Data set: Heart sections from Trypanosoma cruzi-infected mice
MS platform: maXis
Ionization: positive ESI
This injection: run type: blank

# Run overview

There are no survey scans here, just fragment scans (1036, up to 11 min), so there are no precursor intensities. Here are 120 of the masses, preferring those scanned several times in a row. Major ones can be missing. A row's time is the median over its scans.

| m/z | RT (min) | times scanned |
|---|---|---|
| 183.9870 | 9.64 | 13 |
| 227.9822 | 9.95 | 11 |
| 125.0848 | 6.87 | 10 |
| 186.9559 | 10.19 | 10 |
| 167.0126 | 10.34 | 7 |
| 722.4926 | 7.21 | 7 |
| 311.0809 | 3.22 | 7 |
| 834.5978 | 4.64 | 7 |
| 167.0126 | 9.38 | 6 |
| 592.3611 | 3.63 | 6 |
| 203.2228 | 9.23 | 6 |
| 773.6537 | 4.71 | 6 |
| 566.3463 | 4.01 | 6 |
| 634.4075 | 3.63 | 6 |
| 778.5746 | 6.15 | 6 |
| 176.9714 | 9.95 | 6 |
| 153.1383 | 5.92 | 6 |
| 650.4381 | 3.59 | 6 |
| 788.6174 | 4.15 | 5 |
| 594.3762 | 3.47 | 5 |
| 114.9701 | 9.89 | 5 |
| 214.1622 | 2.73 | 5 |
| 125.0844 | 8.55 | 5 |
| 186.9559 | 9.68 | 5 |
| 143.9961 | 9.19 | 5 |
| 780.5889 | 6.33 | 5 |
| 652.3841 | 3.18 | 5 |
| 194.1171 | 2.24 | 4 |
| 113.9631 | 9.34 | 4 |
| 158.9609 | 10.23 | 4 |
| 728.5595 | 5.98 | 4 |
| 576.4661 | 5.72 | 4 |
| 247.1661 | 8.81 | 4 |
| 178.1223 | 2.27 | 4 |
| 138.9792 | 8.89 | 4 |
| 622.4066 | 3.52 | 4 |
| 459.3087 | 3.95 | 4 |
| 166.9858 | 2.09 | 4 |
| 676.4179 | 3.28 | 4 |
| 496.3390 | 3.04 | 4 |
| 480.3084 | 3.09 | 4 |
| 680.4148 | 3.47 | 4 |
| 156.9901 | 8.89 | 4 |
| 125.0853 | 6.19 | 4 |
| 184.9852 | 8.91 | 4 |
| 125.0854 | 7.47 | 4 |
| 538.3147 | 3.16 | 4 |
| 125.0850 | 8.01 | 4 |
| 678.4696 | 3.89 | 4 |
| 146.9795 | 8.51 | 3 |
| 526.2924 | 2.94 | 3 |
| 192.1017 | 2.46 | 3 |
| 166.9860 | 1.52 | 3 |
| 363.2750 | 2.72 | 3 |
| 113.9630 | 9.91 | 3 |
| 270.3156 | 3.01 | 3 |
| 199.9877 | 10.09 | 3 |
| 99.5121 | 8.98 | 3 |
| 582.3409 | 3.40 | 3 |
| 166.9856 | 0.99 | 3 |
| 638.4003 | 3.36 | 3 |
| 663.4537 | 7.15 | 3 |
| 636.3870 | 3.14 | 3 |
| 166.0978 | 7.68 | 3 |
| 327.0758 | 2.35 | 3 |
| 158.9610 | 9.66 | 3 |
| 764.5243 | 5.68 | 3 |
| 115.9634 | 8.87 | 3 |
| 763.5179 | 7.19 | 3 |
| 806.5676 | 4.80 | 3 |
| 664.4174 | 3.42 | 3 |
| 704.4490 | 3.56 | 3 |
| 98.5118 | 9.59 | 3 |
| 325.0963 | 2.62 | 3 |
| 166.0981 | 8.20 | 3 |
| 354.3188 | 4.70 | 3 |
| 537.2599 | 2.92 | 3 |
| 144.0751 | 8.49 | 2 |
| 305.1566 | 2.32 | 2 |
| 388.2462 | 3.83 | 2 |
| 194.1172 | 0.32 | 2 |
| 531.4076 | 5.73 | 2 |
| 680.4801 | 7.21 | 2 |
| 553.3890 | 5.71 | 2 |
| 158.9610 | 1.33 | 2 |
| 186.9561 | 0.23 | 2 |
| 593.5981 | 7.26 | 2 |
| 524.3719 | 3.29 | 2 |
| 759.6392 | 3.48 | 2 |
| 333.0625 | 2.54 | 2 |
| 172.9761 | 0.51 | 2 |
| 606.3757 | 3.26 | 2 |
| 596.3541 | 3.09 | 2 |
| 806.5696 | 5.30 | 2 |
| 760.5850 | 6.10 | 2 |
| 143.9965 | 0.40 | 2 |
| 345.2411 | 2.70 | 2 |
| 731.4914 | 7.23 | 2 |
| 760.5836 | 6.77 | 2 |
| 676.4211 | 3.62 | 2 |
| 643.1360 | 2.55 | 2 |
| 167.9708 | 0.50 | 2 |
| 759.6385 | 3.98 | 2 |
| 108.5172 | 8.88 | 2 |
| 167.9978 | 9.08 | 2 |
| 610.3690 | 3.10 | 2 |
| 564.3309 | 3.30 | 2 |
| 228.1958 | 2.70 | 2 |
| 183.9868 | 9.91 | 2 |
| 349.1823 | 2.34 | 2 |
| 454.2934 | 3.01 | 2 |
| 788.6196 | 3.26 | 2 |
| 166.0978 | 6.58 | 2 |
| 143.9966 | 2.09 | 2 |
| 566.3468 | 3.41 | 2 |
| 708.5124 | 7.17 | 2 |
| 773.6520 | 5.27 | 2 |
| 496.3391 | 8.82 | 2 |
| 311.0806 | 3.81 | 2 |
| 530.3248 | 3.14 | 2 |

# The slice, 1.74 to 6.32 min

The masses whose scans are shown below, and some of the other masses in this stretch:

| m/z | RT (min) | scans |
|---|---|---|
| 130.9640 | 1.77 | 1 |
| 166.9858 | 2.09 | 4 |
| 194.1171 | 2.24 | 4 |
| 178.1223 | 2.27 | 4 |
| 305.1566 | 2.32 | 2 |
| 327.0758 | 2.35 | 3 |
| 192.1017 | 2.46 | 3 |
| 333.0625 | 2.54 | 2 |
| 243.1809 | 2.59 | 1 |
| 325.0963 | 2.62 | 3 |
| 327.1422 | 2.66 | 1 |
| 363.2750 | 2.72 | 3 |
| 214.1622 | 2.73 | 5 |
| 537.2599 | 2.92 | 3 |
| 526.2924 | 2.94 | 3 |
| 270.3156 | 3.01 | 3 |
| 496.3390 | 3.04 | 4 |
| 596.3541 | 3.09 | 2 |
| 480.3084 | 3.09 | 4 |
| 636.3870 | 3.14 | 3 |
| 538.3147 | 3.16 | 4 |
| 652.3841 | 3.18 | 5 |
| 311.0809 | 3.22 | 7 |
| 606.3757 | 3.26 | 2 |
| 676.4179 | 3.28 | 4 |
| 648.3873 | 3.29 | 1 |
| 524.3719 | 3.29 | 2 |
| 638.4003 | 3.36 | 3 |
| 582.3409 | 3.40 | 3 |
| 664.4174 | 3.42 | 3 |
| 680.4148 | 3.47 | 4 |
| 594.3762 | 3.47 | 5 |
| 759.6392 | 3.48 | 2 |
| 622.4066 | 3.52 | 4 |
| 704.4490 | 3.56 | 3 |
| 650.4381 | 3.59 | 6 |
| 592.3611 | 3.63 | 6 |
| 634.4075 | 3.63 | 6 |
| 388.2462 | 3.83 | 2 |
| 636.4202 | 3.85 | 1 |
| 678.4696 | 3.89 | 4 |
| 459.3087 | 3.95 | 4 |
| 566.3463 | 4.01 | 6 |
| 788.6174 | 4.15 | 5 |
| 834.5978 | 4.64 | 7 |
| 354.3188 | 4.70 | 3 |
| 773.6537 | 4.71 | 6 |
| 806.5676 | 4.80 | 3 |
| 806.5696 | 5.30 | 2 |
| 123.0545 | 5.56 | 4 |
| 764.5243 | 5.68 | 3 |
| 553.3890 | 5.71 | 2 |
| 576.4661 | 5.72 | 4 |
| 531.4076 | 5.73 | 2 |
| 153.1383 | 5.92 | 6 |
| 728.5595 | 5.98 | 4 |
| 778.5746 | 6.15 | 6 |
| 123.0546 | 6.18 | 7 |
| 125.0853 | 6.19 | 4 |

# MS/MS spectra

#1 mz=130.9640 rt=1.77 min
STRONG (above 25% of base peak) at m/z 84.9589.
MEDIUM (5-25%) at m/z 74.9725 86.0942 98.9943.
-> Likely inorganic or metal-containing ion.

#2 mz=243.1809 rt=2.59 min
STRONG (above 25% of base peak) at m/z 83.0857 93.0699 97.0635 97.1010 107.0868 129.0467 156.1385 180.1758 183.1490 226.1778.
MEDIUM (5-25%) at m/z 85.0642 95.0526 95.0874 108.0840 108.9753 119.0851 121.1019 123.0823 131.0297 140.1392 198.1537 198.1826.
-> Low-mass fragments fit 119.0851 C9H11+.

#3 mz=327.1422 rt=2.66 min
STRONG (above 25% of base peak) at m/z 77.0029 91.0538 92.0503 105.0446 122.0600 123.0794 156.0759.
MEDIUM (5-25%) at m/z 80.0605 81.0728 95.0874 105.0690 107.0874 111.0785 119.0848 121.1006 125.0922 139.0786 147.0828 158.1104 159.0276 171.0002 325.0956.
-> Low-mass fragments fit 156.0759 C6H10N3O2+, 122.0600 C7H8NO+, 121.1006 C9H13+, 119.0848 C9H11+, 105.0690 C8H9+, 105.0446 C6H5N2+, 91.0538 C7H7+.

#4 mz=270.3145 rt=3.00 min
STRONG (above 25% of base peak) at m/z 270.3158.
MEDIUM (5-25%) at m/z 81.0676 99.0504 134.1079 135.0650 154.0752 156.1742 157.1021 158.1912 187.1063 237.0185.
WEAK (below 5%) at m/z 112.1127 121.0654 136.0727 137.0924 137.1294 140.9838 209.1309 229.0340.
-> Best ion formula, uncertain: C18H40N+. This scan alone may not settle the call.

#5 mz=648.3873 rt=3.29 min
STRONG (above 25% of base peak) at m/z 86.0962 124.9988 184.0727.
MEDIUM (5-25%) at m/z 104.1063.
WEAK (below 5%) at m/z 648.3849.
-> C32H59NO10P+; most likely C32H58NO10P as [M+H]+. No structure assigned. Likely class: Glycerophospholipids.
Assigned peaks: 86.0962 = C5H12N+; 104.1063 = C5H14NO+; 648.3849 = precursor

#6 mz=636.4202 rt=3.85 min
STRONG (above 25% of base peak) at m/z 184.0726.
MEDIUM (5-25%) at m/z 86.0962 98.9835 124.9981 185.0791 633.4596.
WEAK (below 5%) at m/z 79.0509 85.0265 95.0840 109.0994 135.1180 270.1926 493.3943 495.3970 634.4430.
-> Tentatively the lipid PC 24:1;O (C32H62NO9P, [M+H]+).
Assigned peaks: 86.0962 = C5H12N+; 98.9835 = H4O4P+; 185.0791 = C9H13O4+

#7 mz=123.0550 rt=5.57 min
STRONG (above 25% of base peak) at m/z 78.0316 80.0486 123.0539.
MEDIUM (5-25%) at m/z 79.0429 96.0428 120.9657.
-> Tentatively Nicotinamide, NC(=O)c1cccnc1 (C6H6N2O, [M+H]+). Likely class: Pyridines and derivatives. This scan alone may not settle the call.
Assigned peaks: 80.0486 = C5H6N+; 123.0539 = precursor
Candidates for C6H6N2O [M+H]+, with the chance of each: Nicotinamide, NC(=O)c1cccnc1 0.56; Isonicotinamide, NC(=O)c1ccncc1 0.11; something else 0.33

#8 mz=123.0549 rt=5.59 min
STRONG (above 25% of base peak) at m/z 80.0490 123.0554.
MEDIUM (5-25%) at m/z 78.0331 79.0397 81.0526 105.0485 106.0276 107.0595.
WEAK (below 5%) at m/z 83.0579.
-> [M+H]+ of C6H6N2O, probably Nicotinamide, NC(=O)c1cccnc1. Likely class: Pyridines and derivatives.
Assigned peaks: 78.0331 = C5H4N+; 80.0490 = C5H6N+; 106.0276 = C6H4NO+; 123.0554 = precursor
Candidates for C6H6N2O [M+H]+, with the chance of each: Nicotinamide, NC(=O)c1cccnc1 0.87; something else 0.13

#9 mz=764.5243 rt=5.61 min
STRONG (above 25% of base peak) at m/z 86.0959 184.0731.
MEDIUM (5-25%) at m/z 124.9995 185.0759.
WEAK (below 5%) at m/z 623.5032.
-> Best ion formula, uncertain: C43H75NO8P+. Likely class: Glycerophospholipids.
Assigned peaks: 86.0959 = C5H12N+; 623.5032 = C41H67O4+

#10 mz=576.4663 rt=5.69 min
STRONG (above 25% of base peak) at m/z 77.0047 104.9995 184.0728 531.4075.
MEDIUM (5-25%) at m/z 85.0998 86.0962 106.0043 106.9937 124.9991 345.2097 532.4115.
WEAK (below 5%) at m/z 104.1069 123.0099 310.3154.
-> Precursor loses C2H7N to 531.4075. Low-mass fragments fit 86.0962 C5H12N+. Tentative formulas, best first: C32H66NO5S+ 0.34.

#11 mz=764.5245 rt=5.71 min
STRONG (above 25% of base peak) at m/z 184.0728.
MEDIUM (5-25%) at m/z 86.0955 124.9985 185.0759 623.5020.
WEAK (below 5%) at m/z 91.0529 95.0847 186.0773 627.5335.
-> Best ion formula, uncertain: C43H75NO8P+. Likely class: Glycerophospholipids.
Assigned peaks: 86.0955 = C5H12N+; 91.0529 = C7H7+; 623.5020 = C41H67O4+

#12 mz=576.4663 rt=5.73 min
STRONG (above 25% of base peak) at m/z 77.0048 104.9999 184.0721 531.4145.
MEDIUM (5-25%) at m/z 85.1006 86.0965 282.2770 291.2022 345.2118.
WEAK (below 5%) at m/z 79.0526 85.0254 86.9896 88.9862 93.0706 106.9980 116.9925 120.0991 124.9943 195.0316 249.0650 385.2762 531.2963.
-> Low-mass fragments fit 86.0965 C5H12N+, 85.1006 C6H13+. Tentative formulas, best first: C32H66NO5S+ 0.21.

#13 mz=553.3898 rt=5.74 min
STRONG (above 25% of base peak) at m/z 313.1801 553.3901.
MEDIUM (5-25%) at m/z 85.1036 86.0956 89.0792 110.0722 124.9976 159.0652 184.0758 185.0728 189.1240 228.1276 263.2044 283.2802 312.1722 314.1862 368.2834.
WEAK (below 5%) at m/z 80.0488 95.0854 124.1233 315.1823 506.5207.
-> Best ion formula, uncertain: C30H58NaO5S+.
Assigned peaks: 95.0854 = C7H11+; 159.0652 = C7H11O4+; 189.1240 = C11H18NaO+; 553.3901 = precursor
Candidates for C30H58O5S [M+Na]+, with the chance of each: Didodecyl 3,3'-sulphinylbispropionate, CCCCCCCCCCCCOC(=O)CC[S+]([O-])CCC(=O)OCCCCCCCCCCCC 0.34; something else 0.66

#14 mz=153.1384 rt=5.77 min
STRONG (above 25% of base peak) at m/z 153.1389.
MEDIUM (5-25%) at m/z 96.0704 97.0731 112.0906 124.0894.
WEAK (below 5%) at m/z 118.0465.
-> Ion formula C9H17N2+; adduct and structure open.

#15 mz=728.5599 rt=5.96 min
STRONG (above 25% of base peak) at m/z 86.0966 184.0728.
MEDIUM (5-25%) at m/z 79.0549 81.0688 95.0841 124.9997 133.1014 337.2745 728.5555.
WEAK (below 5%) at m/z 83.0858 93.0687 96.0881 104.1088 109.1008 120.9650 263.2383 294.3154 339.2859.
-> Best ion formula, uncertain: C41H79NO7P+. Likely class: Glycerophospholipids.
Assigned peaks: 81.0688 = C6H9+; 83.0858 = C6H11+; 86.0966 = C5H12N+; 95.0841 = C7H11+; 109.1008 = C8H13+; 133.1014 = C10H13+; 337.2745 = C24H35N+•; 728.5555 = precursor

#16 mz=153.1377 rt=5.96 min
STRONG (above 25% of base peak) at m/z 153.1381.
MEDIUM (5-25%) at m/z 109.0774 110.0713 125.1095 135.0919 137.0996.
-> Best ion formula, uncertain: C9H17N2+. This scan alone may not settle the call.

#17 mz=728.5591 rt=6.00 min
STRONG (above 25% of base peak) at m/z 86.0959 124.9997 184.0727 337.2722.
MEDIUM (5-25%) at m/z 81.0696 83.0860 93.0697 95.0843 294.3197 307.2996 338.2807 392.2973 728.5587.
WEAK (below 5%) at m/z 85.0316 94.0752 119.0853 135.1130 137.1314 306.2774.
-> Best ion formula, uncertain: C41H79NO7P+.
Assigned peaks: 81.0696 = C6H9+; 83.0860 = C6H11+; 86.0959 = C5H12N+; 93.0697 = C7H9+; 95.0843 = C7H11+; 119.0853 = C9H11+; 306.2774 = C20H36NO+; 307.2996 = C21H39O+; 337.2722 = C21H37O3+; 728.5587 = precursor

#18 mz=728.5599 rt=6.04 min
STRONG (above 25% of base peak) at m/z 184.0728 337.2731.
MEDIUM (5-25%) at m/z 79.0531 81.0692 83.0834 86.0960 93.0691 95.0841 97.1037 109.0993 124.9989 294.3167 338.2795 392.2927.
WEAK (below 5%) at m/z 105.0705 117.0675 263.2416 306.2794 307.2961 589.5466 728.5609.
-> Best ion formula, uncertain: C41H79NO7P+.
Assigned peaks: 79.0531 = C6H7+; 81.0692 = C6H9+; 86.0960 = C5H12N+; 93.0691 = C7H9+; 95.0841 = C7H11+; 337.2731 = C21H37O3+; 392.2927 = C27H38NO+; 728.5609 = precursor

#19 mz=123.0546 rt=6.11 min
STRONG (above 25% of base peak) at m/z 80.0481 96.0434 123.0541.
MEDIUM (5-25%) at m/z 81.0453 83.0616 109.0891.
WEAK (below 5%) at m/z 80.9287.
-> [M+H]+ of C6H6N2O, probably Nicotinamide, NC(=O)c1cccnc1. Likely class: Pyridines and derivatives. This scan alone may not settle the call.
Assigned peaks: 80.0481 = C5H6N+; 96.0434 = C5H6NO+; 123.0541 = precursor
Candidates for C6H6N2O [M+H]+, with the chance of each: Nicotinamide, NC(=O)c1cccnc1 0.84; something else 0.16

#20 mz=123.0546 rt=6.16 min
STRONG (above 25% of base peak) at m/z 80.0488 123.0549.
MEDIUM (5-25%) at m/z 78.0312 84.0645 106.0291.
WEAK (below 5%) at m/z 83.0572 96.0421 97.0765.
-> [M+H]+ of C6H6N2O, probably Nicotinamide, NC(=O)c1cccnc1. Likely class: Pyridines and derivatives.
Assigned peaks: 80.0488 = C5H6N+; 106.0291 = C6H4NO+; 123.0549 = precursor
Candidates for C6H6N2O [M+H]+, with the chance of each: Nicotinamide, NC(=O)c1cccnc1 0.87; something else 0.13

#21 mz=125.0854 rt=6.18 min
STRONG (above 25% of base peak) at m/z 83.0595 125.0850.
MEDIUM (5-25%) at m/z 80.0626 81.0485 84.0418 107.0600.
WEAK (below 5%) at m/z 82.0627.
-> Precursor loses CH3NO to 80.0626.

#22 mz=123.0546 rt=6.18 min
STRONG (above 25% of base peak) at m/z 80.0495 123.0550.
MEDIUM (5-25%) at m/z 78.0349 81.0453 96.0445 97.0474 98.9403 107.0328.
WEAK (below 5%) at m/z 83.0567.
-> [M+H]+ of C6H6N2O, probably Nicotinamide, NC(=O)c1cccnc1. Likely class: Pyridines and derivatives. This scan alone may not settle the call.
Assigned peaks: 80.0495 = C5H6N+; 81.0453 = C4H5N2+; 96.0445 = C5H6NO+; 123.0550 = precursor
Candidates for C6H6N2O [M+H]+, with the chance of each: Nicotinamide, NC(=O)c1cccnc1 0.82; Isonicotinamide, NC(=O)c1ccncc1 0.05; something else 0.13

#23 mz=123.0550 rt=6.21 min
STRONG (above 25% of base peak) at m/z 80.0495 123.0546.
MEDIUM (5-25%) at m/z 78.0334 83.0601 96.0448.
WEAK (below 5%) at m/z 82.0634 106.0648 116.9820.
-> [M+H]+ of C6H6N2O, probably Nicotinamide, NC(=O)c1cccnc1. Likely class: Pyridines and derivatives.
Assigned peaks: 78.0334 = C5H4N+; 80.0495 = C5H6N+; 96.0448 = C5H6NO+; 123.0546 = precursor
Candidates for C6H6N2O [M+H]+, with the chance of each: Nicotinamide, NC(=O)c1cccnc1 0.87; something else 0.13

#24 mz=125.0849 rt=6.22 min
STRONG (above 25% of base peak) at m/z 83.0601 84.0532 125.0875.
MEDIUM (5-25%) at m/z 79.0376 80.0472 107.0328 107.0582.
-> Unassigned.

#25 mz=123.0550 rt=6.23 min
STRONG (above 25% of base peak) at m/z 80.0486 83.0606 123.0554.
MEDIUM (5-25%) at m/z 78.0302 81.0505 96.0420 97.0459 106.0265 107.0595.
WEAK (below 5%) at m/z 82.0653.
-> [M+H]+ of C6H6N2O, probably Nicotinamide, NC(=O)c1cccnc1. Likely class: Pyridines and derivatives. This scan alone may not settle the call.
Assigned peaks: 80.0486 = C5H6N+; 123.0554 = precursor
Candidates for C6H6N2O [M+H]+, with the chance of each: Nicotinamide, NC(=O)c1cccnc1 0.84; something else 0.16

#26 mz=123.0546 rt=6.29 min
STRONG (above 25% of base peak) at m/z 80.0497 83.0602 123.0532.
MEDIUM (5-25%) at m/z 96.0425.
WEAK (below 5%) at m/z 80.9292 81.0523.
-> [M+H]+ of C6H6N2O, probably Nicotinamide, NC(=O)c1cccnc1. Likely class: Pyridines and derivatives.
Assigned peaks: 80.0497 = C5H6N+; 123.0532 = precursor
Candidates for C6H6N2O [M+H]+, with the chance of each: Nicotinamide, NC(=O)c1cccnc1 0.84; something else 0.16

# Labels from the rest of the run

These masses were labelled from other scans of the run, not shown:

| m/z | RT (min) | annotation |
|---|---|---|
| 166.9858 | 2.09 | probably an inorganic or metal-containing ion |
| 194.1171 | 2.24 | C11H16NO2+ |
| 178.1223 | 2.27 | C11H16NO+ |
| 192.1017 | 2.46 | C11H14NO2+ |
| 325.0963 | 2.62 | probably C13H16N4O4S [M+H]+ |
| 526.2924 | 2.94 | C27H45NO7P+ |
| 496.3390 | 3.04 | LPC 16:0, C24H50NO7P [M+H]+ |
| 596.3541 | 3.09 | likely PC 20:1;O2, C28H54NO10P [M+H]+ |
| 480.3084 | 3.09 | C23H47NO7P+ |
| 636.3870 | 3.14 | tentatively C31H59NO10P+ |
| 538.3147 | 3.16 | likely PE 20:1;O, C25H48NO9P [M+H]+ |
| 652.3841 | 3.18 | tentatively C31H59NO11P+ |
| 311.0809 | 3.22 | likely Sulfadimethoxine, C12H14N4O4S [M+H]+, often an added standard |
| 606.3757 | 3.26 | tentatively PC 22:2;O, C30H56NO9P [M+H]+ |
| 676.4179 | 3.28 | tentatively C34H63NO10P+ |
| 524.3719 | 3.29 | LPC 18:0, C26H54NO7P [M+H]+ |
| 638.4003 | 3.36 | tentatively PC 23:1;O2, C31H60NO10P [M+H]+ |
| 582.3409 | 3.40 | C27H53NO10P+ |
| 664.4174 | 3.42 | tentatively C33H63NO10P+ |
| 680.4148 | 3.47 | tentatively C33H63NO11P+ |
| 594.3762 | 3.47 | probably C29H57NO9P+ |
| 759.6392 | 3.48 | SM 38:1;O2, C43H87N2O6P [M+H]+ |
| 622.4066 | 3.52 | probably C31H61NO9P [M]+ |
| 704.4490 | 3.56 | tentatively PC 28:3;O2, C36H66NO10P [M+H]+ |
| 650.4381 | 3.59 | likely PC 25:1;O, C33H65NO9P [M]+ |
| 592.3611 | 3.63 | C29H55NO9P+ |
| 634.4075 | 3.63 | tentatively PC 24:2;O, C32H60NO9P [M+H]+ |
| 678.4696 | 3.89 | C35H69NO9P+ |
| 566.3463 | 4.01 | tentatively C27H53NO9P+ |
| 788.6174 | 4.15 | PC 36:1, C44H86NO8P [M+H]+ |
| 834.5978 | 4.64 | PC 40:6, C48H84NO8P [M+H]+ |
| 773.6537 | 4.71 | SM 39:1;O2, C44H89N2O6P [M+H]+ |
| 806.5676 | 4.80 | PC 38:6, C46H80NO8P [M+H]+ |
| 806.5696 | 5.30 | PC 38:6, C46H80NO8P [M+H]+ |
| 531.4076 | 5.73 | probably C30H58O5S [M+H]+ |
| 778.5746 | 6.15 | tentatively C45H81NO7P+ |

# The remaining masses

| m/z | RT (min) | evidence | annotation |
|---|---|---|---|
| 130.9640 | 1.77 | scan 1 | probably an inorganic or metal-containing ion |
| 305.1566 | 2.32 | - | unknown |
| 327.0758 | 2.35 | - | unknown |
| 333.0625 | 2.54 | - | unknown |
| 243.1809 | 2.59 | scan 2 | unknown |
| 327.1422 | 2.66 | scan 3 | unknown |
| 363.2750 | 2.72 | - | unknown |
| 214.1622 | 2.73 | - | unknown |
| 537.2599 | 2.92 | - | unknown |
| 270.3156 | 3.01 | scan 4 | tentatively C18H40N+ |
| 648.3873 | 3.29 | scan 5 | probably C32H58NO10P [M+H]+ |
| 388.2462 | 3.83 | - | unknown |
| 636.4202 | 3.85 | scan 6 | tentatively PC 24:1;O, C32H62NO9P [M+H]+ |
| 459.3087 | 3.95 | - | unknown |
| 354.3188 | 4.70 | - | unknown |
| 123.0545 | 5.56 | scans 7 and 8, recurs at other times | likely Nicotinamide, C6H6N2O [M+H]+ (perhaps background, or a peak's tail) |
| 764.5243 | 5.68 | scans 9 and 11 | tentatively C43H75NO8P+ |
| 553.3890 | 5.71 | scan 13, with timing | probably [M+Na]+ of the molecule that gives 531.4076 (C30H58O5S) |
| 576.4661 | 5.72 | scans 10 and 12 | unknown |
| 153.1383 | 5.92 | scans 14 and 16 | probably C9H17N2+ |
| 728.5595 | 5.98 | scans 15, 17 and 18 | tentatively C41H79NO7P+ |
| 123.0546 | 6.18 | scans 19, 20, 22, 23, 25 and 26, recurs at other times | likely Nicotinamide, C6H6N2O [M+H]+ (perhaps background, or a peak's tail) |
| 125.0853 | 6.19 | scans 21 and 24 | unknown |

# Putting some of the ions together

- At 5.73 min, 2 masses probably come from one molecule, C30H58O5S: 531.4076 [M+H]+ and 553.3890 [M+Na]+.